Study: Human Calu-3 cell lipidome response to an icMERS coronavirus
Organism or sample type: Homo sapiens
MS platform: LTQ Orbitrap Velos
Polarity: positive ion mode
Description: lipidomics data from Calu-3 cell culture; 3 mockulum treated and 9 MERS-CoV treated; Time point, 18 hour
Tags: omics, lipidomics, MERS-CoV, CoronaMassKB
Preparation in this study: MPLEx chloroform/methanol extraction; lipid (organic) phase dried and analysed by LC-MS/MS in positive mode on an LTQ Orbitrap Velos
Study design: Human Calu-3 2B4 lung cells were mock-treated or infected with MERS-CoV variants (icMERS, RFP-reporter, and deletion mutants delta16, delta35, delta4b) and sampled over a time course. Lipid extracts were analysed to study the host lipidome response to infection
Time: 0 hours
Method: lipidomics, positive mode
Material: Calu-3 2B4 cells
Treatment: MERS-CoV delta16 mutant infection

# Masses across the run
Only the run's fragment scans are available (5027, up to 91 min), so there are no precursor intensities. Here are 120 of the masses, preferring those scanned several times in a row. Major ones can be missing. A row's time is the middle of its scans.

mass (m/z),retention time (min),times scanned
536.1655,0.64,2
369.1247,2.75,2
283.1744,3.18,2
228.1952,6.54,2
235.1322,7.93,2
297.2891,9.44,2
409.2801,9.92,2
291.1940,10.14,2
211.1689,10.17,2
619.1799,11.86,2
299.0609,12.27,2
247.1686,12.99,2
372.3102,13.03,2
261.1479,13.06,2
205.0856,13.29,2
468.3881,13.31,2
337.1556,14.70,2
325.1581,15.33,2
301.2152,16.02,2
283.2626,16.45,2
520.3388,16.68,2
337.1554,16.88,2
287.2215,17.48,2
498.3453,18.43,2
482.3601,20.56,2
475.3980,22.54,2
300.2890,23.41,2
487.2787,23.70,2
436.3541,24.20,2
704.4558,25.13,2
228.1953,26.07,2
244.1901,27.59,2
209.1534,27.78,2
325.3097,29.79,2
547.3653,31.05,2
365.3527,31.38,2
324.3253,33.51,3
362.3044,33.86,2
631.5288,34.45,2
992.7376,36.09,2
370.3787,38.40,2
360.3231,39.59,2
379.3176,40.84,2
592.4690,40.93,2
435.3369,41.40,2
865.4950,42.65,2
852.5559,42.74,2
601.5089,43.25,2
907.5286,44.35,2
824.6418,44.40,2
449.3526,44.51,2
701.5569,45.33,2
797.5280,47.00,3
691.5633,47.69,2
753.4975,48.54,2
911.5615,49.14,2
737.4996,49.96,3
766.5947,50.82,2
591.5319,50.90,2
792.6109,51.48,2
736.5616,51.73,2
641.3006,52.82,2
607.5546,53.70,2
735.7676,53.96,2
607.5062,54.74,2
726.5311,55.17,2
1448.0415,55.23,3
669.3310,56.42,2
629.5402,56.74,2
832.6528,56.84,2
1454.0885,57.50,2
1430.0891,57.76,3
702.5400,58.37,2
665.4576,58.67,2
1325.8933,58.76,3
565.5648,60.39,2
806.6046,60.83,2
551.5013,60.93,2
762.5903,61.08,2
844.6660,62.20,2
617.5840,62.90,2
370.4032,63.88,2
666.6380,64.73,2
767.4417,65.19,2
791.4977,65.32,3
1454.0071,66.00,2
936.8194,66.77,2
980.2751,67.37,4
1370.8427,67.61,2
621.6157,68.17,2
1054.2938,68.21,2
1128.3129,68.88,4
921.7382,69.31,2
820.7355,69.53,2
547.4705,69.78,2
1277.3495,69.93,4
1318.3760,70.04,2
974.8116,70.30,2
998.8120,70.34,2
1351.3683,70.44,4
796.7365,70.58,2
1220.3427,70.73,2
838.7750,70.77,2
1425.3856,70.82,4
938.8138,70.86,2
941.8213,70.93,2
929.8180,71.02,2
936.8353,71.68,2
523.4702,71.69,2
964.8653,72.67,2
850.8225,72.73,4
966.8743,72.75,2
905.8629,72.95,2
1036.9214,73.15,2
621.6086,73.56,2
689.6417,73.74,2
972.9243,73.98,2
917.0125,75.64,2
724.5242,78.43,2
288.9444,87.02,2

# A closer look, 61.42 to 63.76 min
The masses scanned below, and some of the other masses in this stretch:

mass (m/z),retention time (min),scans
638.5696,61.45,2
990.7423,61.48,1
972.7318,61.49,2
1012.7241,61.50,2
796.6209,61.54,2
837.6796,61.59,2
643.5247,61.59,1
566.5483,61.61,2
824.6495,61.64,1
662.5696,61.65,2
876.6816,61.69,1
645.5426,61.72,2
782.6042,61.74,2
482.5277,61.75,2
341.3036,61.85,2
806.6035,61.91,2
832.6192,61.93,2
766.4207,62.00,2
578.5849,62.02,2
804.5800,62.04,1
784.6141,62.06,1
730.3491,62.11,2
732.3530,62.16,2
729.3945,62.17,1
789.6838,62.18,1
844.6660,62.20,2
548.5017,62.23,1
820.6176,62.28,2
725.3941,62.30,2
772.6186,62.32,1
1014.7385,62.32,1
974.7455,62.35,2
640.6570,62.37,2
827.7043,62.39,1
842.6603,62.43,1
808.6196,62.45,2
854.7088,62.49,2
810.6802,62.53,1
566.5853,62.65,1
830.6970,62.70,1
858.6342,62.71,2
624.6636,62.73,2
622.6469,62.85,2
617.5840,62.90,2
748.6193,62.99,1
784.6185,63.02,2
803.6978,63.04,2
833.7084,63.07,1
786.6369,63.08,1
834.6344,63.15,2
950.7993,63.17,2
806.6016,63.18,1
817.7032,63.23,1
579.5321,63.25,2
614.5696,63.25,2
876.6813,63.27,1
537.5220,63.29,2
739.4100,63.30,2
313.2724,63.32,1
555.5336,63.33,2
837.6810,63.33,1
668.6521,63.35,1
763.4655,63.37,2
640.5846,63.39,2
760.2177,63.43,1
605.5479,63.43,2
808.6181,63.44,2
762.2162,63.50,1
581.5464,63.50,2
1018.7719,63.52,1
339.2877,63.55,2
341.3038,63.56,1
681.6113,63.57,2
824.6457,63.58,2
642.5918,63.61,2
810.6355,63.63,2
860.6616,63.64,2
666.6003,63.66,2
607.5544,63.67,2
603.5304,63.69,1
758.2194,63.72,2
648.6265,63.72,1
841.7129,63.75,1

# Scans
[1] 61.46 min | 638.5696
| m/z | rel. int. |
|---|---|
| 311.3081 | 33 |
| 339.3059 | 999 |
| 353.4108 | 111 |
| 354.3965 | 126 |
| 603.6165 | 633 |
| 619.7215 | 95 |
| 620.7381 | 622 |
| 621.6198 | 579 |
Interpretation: Ion formula probably C39H76NO5+. This scan alone may not settle the call. Much of the strong signal is not assigned to this ion.

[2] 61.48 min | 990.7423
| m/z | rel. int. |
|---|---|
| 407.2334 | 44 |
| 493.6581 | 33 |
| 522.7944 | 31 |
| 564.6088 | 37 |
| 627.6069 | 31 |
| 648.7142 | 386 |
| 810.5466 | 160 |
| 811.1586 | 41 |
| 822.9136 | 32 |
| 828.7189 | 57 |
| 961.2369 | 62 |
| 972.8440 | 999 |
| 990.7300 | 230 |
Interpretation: Ion formula probably C54H104NO14+. Another ion of the same compound would help confirm this. Much of the strong signal is not assigned to this ion.

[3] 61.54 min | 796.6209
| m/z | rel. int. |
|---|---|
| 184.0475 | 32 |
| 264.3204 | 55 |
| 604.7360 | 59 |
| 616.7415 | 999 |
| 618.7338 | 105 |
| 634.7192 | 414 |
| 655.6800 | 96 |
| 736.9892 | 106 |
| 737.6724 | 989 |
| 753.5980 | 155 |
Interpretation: Ion formula probably C44H88NNaO7P+. This scan alone may not settle the call. Much of the strong signal is not assigned to this ion.

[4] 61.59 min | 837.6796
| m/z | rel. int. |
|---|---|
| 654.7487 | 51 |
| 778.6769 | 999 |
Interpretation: The ion is C47H95N2NaO6P+. This scan alone may not settle the call.

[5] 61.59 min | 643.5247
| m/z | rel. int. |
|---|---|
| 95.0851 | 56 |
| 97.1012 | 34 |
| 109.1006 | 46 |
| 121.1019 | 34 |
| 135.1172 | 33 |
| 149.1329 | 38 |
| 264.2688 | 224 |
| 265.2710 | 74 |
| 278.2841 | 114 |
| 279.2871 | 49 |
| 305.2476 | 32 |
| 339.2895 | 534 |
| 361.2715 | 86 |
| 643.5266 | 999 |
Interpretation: Ion formula probably C39H72NaO5+.
Peak assignments:
  643.5266 precursor
  361.2715 C21H38NaO3+
  339.2895 C21H39O3+
  305.2476 C20H33O2+
  149.1329 C11H17+
  135.1172 C10H15+
  121.1019 C9H13+
  109.1006 C8H13+
  97.1012 C7H13+
  95.0851 C7H11+

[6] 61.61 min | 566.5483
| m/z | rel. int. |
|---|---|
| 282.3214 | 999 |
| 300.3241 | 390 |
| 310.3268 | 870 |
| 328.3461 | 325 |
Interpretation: Ion formula probably C36H72NO3+. Much of the strong signal is not assigned to this ion.

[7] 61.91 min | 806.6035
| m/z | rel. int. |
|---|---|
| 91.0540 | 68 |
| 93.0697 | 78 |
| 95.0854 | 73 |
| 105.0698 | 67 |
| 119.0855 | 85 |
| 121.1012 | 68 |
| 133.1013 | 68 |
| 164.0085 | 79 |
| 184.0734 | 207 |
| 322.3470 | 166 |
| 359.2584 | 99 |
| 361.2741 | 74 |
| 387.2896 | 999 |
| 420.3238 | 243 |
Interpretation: The ion is C47H85NO7P+. Confidence 0.99. Class: Glycerophospholipids.
Peak assignments:
  420.3238 C22H47NO4P+
  387.2896 C25H39O3+
  361.2741 C23H37O3+
  359.2584 C23H35O3+
  322.3470 C22H44N+
  184.0734 C5H15NO4P+
  133.1013 C10H13+
  121.1012 C9H13+
  119.0855 C9H11+
  105.0698 C8H9+
  95.0854 C7H11+
  93.0697 C7H9+
  91.0540 C7H7+

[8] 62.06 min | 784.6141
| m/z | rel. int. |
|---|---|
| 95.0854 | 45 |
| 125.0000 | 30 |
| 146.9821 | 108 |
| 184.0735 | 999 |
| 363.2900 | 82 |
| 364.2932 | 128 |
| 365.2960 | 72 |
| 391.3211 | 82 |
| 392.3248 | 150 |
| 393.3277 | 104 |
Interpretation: Ion formula probably C45H85NO7P+. What was isolated is the M+2 isotope of that ion. Confidence 0.52.

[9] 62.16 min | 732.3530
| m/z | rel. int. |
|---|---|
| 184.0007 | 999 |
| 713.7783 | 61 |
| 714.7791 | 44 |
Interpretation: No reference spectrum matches. Formula candidates: C36H55NNaO13+ 0.12.

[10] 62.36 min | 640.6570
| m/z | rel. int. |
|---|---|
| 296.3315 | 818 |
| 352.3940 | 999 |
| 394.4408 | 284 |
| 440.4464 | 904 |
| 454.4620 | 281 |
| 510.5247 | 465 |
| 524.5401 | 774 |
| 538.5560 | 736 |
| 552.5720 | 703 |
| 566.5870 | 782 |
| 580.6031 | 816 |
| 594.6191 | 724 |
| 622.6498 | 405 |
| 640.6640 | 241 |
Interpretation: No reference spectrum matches. Formula candidates: C41H86NO3+ 0.87. If right, neutral C41H85NO3, [M+H]+. Assuming C41H86NO3+: assigned ions: 622.6498 C41H84NO2+, 594.6191 C39H80NO2+, 580.6031 C38H78NO2+, 566.5870 C37H76NO2+, 552.5720 C36H74NO2+, 538.5560 C35H72NO2+, 524.5401 C34H70NO2+, 510.5247 C33H68NO2+, 454.4620 C29H60NO2+, 440.4464 C28H58NO2+, 394.4408 C27H56N+, 352.3940 C24H50N+, 296.3315 C20H42N+. Precursor loses H2O to 622.6498, C2H6O to 594.6191.

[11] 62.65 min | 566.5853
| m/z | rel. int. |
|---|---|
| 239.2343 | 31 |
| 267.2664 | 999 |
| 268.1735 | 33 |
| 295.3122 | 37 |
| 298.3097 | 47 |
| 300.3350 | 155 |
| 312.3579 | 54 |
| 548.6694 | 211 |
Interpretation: Ion formula probably C37H76NO2+.

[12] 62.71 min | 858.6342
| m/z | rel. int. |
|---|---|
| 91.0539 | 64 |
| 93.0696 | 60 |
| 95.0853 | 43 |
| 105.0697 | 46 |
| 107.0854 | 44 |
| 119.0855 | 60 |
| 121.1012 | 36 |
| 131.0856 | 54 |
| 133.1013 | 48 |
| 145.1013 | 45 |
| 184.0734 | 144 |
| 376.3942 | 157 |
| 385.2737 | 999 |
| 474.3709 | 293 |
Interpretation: The ion is C51H89NO7P+. Confidence 0.98. Class: Glycerophospholipids.
Peak assignments:
  474.3709 C26H53NO4P+
  385.2737 C25H37O3+
  376.3942 C26H50N+
  184.0734 C5H15NO4P+
  145.1013 C11H13+
  133.1013 C10H13+
  131.0856 C10H11+
  119.0855 C9H11+
  107.0854 C8H11+
  105.0697 C8H9+
  95.0853 C7H11+
  93.0696 C7H9+
  91.0539 C7H7+

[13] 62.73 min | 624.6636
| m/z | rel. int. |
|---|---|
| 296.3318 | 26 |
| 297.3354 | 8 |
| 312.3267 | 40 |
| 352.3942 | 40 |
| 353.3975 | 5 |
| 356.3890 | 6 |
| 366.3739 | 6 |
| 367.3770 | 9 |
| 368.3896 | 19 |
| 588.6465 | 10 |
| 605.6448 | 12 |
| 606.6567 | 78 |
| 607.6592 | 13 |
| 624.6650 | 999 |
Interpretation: C41H86NO2+; most likely C41H85NO2 as [M+H]+. No structure assigned. Confidence 0.72.
Peak assignments:
  624.6650 precursor
  606.6567 C41H84NO+
  588.6465 C41H82N+
  368.3896 C24H50NO+
  356.3890 C23H50NO+
  352.3942 C24H50N+
  312.3267 C20H42NO+
  296.3318 C20H42N+

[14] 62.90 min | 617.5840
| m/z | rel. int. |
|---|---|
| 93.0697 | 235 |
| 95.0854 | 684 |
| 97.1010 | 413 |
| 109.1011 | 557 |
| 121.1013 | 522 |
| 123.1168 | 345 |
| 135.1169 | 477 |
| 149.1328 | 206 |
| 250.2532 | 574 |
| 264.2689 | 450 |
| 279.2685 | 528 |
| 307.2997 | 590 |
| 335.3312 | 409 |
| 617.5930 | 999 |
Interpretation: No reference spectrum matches. Formula: undetermined. Low-mass fragments fit 149.1328 C11H17+, 135.1169 C10H15+, 123.1168 C9H15+, 121.1013 C9H13+, 109.1011 C8H13+, 97.1010 C7H13+, 95.0854 C7H11+, 93.0697 C7H9+.

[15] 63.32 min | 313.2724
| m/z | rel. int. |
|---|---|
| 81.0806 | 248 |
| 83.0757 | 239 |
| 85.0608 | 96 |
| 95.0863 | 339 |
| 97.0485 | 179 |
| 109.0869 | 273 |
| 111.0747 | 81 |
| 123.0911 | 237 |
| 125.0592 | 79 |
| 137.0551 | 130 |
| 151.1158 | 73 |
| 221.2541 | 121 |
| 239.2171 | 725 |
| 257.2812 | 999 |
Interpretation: Ion formula probably C19H37O3+. This scan alone may not settle the call. Much of the strong signal is not assigned to this ion.

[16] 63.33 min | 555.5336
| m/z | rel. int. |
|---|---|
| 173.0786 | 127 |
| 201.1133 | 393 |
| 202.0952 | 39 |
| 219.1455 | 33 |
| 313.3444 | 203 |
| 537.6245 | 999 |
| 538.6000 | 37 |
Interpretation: Ion formula probably C35H71O4+. This scan alone may not settle the call.

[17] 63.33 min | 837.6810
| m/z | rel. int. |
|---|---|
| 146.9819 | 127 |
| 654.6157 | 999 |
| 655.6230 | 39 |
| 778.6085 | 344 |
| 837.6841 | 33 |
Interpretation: C47H95N2NaO6P+; most likely C47H95N2O6P as [M+Na]+. No structure assigned. Confidence 0.99. Class: Sphingolipids.
Peak assignments:
  837.6841 precursor
  778.6085 C44H86NNaO6P+
  146.9819 C2H5NaO4P+

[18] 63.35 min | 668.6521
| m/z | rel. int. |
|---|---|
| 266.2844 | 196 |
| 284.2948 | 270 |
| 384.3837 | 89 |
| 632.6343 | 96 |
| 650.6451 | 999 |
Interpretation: C42H86NO4+; most likely C42H85NO4 as [M+H]+. No structure assigned. Confidence 1.00.
Peak assignments:
  650.6451 C42H84NO3+
  632.6343 C42H82NO2+
  384.3837 C24H50NO2+
  284.2948 C18H38NO+
  266.2844 C18H36N+

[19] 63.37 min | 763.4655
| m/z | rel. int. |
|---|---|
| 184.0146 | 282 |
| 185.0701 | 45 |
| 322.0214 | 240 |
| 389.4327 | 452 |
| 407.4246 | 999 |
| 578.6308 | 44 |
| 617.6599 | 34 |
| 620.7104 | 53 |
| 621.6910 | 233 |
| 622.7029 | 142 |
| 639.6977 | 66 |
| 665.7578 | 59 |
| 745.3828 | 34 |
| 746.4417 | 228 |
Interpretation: Ion formula probably C48H63N2O6+.

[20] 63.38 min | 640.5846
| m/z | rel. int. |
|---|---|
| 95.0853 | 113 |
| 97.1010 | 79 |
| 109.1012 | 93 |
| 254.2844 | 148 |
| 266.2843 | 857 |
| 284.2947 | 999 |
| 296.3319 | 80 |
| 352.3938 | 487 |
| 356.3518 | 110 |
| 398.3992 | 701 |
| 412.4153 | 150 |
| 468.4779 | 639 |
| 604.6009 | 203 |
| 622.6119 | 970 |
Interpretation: The ion is C39H78NO5+. Confidence 0.98. Class: Glycerolipids.
Peak assignments:
  468.4779 C30H62NO2+
  412.4153 C26H54NO2+
  398.3992 C25H52NO2+
  356.3518 C22H46NO2+
  352.3938 C24H50N+
  296.3319 C20H42N+
  284.2947 C18H38NO+
  266.2843 C18H36N+
  254.2844 C17H36N+
  109.1012 C8H13+
  97.1010 C7H13+
  95.0853 C7H11+

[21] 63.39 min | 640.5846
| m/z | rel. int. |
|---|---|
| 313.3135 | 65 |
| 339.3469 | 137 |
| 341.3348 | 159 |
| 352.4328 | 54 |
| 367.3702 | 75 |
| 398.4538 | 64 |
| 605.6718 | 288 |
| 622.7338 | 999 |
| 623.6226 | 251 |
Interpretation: Ion formula probably C39H78NO5+. This scan alone may not settle the call. Much of the strong signal is not assigned to this ion.

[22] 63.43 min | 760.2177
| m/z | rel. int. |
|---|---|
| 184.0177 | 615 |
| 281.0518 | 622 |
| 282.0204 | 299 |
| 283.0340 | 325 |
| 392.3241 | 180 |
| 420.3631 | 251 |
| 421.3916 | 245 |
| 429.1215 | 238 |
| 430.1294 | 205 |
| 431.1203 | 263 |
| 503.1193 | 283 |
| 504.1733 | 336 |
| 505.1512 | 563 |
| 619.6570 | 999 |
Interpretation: Likely siloxane background ion. This scan alone may not settle the call. Confidence 0.93.

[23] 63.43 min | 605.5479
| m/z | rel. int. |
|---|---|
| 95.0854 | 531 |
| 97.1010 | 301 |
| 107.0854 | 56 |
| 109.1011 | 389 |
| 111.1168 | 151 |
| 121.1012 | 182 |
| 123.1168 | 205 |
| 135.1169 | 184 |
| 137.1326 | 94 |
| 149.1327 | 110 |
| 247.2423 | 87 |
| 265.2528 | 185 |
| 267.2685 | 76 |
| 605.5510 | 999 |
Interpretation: C39H73O4+; most likely C39H74O5 as [M+H-H2O]+. No structure assigned. Confidence 0.95.
Peak assignments:
  605.5510 precursor
  267.2685 C18H35O+
  265.2528 C18H33O+
  247.2423 C18H31+
  149.1327 C11H17+
  137.1326 C10H17+
  135.1169 C10H15+
  123.1168 C9H15+
  121.1012 C9H13+
  111.1168 C8H15+
  109.1011 C8H13+
  107.0854 C8H11+
  97.1010 C7H13+
  95.0854 C7H11+

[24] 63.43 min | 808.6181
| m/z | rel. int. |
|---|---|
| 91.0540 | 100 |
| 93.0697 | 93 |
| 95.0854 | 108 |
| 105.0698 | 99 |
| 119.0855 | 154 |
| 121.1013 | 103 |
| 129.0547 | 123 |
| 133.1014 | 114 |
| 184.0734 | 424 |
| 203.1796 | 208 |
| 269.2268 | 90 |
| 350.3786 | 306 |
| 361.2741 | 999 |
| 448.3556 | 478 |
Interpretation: The ion is C47H87NO7P+. Confidence 0.99.
Peak assignments:
  448.3556 C24H51NO4P+
  361.2741 C23H37O3+
  350.3786 C24H48N+
  269.2268 C20H29+
  203.1796 C15H23+
  184.0734 C5H15NO4P+
  133.1014 C10H13+
  129.0547 C6H9O3+
  121.1013 C9H13+
  119.0855 C9H11+
  105.0698 C8H9+
  95.0854 C7H11+
  93.0697 C7H9+
  91.0540 C7H7+

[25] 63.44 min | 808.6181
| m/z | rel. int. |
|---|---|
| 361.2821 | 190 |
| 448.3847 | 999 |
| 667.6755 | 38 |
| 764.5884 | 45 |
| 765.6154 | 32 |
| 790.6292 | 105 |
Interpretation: The ion is C47H87NO7P+. Confidence 0.97. Class: Glycerophospholipids. This scan alone may not settle the call.

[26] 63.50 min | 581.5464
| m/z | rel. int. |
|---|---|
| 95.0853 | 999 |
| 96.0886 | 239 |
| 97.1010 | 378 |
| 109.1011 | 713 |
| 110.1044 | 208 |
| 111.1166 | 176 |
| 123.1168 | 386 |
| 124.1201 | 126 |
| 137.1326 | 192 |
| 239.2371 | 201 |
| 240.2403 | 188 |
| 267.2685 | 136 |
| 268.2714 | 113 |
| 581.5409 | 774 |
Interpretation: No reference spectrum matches. Formula candidates: C37H73O4+ 0.12. Low-mass fragments fit 137.1326 C10H17+, 123.1168 C9H15+, 111.1166 C8H15+, 109.1011 C8H13+, 97.1010 C7H13+, 95.0853 C7H11+.

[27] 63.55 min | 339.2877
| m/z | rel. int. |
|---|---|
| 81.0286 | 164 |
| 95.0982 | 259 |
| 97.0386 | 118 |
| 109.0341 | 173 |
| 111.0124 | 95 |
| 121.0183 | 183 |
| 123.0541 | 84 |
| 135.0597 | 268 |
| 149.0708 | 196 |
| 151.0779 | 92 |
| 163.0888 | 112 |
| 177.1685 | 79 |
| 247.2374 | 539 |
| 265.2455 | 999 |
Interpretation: Ion formula probably C21H39O3+. This scan alone may not settle the call. Much of the strong signal is not assigned to this ion.

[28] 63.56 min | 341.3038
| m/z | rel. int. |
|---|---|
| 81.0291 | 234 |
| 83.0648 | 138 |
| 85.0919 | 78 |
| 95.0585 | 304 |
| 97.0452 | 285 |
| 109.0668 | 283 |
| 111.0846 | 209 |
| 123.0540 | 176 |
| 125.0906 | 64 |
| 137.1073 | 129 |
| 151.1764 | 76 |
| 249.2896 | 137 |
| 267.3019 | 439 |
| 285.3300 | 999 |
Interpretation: Ion formula probably C21H41O3+. This scan alone may not settle the call. Much of the strong signal is not assigned to this ion.

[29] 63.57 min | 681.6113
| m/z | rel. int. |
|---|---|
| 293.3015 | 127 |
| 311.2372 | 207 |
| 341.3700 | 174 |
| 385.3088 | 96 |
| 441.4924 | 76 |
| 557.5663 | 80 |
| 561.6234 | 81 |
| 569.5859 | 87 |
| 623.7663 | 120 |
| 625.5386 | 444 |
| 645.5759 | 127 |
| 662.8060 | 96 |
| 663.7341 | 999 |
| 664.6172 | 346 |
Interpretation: Likely inorganic or metal-containing ion. Confidence 0.65.

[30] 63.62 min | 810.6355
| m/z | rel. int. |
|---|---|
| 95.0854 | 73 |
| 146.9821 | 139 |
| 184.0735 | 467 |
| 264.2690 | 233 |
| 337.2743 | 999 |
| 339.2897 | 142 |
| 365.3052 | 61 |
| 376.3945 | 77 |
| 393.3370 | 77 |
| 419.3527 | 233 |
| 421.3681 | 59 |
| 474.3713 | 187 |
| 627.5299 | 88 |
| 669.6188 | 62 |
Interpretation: Ion formula probably C47H89NO7P+. Confidence 0.59.
Peak assignments:
  669.6188 C45H81O3+
  474.3713 C26H53NO4P+
  421.3681 C27H49O3+
  419.3527 C27H47O3+
  393.3370 C25H45O3+
  376.3945 C26H50N+
  365.3052 C23H41O3+
  339.2897 C21H39O3+
  337.2743 C21H37O3+
  264.2690 C18H34N+
  184.0735 C5H15NO4P+
  95.0854 C7H11+

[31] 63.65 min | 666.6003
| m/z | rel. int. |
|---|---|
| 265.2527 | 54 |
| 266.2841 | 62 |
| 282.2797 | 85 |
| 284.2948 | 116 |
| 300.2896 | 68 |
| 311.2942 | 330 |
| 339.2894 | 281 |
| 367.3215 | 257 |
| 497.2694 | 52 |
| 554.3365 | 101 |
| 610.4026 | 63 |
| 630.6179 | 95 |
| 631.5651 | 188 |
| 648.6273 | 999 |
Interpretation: Lipid: DG 18:1_20:1 (C41H76O5, [M+NH4]+).
Peak assignments:
  631.5651 C41H75O4+
  367.3215 C23H43O3+
  339.2894 C21H39O3+
  311.2942 C20H39O2+
  300.2896 C18H38NO2+
  284.2948 C18H38NO+
  282.2797 C18H36NO+
  266.2841 C18H36N+
  265.2527 C18H33O+

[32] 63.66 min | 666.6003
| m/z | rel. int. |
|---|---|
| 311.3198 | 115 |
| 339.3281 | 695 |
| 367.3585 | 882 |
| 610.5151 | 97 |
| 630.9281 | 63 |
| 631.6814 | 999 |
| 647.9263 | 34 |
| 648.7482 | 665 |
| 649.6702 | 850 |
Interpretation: Likely inorganic or metal-containing ion. Confidence 0.80.

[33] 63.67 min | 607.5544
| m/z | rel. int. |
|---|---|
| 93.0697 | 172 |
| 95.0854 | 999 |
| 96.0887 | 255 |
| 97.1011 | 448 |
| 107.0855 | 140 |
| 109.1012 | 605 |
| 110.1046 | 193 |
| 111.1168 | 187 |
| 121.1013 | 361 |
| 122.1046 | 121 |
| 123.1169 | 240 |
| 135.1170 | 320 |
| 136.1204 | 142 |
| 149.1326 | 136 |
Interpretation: Ion formula probably C39H73O4+.

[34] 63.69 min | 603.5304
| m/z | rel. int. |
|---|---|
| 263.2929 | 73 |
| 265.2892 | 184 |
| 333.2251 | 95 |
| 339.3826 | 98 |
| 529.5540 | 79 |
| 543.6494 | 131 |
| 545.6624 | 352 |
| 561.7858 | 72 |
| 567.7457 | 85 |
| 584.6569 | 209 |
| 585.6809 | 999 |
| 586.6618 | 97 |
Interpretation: Likely inorganic or metal-containing ion. Confidence 0.65.

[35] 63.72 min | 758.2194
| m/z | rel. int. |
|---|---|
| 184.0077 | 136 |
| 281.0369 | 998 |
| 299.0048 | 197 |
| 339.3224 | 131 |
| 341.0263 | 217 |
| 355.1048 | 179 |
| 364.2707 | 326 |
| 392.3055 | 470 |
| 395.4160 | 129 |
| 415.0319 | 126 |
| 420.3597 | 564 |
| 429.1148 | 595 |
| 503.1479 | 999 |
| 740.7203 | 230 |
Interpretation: Likely siloxane background ion. This scan alone may not settle the call. Confidence 0.93.

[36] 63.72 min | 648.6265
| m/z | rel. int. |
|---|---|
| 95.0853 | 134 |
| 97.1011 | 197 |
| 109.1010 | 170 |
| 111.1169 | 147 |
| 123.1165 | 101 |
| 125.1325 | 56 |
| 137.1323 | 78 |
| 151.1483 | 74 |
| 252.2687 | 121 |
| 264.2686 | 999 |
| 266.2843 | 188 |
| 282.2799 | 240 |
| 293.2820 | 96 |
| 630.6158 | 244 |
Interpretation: Level 3: Cer 18:1;O2/24:1 | C42H81NO3 | [M+H]+.
Peak assignments:
  630.6158 C42H80NO2+
  282.2799 C18H36NO+
  266.2843 C18H36N+
  264.2686 C18H34N+
  252.2687 C17H34N+
  151.1483 C11H19+
  137.1323 C10H17+
  125.1325 C9H17+
  123.1165 C9H15+
  111.1169 C8H15+
  109.1010 C8H13+
  97.1011 C7H13+
  95.0853 C7H11+

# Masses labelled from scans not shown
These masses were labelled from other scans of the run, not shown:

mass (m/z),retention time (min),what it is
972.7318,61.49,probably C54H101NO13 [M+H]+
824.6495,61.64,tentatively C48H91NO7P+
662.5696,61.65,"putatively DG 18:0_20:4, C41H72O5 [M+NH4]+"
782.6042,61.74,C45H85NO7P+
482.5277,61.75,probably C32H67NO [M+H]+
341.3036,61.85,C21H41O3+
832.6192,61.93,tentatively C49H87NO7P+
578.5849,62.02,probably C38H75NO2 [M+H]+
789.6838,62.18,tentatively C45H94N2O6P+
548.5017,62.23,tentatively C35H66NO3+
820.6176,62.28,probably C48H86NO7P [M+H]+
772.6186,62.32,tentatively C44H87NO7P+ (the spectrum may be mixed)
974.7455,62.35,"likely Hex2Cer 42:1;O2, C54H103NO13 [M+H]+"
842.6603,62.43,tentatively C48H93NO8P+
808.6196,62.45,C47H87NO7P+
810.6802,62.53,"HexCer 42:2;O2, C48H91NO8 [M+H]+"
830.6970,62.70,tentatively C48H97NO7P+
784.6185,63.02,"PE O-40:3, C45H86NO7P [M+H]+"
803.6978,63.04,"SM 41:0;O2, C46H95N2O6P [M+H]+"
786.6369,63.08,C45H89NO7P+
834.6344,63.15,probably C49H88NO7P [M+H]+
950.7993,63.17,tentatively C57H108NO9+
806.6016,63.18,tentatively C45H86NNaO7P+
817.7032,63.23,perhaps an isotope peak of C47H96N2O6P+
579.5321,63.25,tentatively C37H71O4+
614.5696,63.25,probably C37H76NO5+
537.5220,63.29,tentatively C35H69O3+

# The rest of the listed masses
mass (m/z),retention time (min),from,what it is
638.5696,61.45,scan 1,tentatively C39H76NO5+ (the spectrum may be mixed)
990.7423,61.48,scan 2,tentatively C54H104NO14+ (the spectrum may be mixed)
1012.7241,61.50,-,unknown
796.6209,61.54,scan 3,tentatively C44H88NNaO7P+ (the spectrum may be mixed)
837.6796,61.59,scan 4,probably C47H95N2NaO6P+
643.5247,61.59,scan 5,tentatively C39H72NaO5+
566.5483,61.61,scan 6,tentatively C36H72NO3+ (the spectrum may be mixed)
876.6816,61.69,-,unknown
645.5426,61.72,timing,probably [M+H]+ of the molecule that gives 662.5696 (putatively DG 18:0_20:4)
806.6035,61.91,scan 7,C47H85NO7P+
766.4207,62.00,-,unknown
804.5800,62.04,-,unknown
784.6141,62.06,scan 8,perhaps an isotope peak of C45H85NO7P+
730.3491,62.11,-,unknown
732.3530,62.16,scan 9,unknown
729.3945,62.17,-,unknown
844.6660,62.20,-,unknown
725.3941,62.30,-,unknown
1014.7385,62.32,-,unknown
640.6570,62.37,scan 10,unknown
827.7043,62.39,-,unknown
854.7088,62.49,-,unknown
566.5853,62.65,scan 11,tentatively C37H76NO2+
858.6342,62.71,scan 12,C51H89NO7P+
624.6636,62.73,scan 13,probably C41H85NO2 [M+H]+
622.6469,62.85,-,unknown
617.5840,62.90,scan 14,unknown
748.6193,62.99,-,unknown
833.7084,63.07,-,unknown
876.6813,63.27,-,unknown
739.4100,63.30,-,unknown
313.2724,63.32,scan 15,tentatively C19H37O3+ (the spectrum may be mixed)
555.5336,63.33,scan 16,tentatively C35H71O4+
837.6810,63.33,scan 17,probably C47H95N2O6P [M+Na]+
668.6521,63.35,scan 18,probably C42H85NO4 [M+H]+
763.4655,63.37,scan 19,tentatively C48H63N2O6+
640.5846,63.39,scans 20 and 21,C39H78NO5+
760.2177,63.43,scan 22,probably a siloxane background ion
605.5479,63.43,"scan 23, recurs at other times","probably C39H74O5 [M+H-H2O]+ (perhaps background, or a peak's tail)"
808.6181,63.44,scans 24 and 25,C47H87NO7P+
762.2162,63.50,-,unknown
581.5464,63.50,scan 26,unknown
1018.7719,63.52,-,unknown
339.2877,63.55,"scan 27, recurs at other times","tentatively C21H39O3+ (the spectrum may be mixed) (perhaps background, or a peak's tail)"
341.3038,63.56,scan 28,tentatively C21H41O3+ (the spectrum may be mixed)
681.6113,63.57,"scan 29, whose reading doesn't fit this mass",unknown
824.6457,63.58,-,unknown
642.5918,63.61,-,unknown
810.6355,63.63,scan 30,tentatively C47H89NO7P+
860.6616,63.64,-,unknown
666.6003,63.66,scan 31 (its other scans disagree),"DG 18:1_20:1, C41H76O5 [M+NH4]+"
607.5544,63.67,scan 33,perhaps an isotope peak of C39H73O4+
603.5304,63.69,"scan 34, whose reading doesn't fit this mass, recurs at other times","unknown (perhaps background, or a peak's tail)"
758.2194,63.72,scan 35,probably a siloxane background ion
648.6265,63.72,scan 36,"Cer 18:1;O2/24:1, C42H81NO3 [M+H]+"
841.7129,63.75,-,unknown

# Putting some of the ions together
- At 61.65 min, 2 masses probably come from one molecule, putatively DG 18:0_20:4 (C41H72O5): 662.5696 [M+NH4]+ and 645.5426 [M+H]+.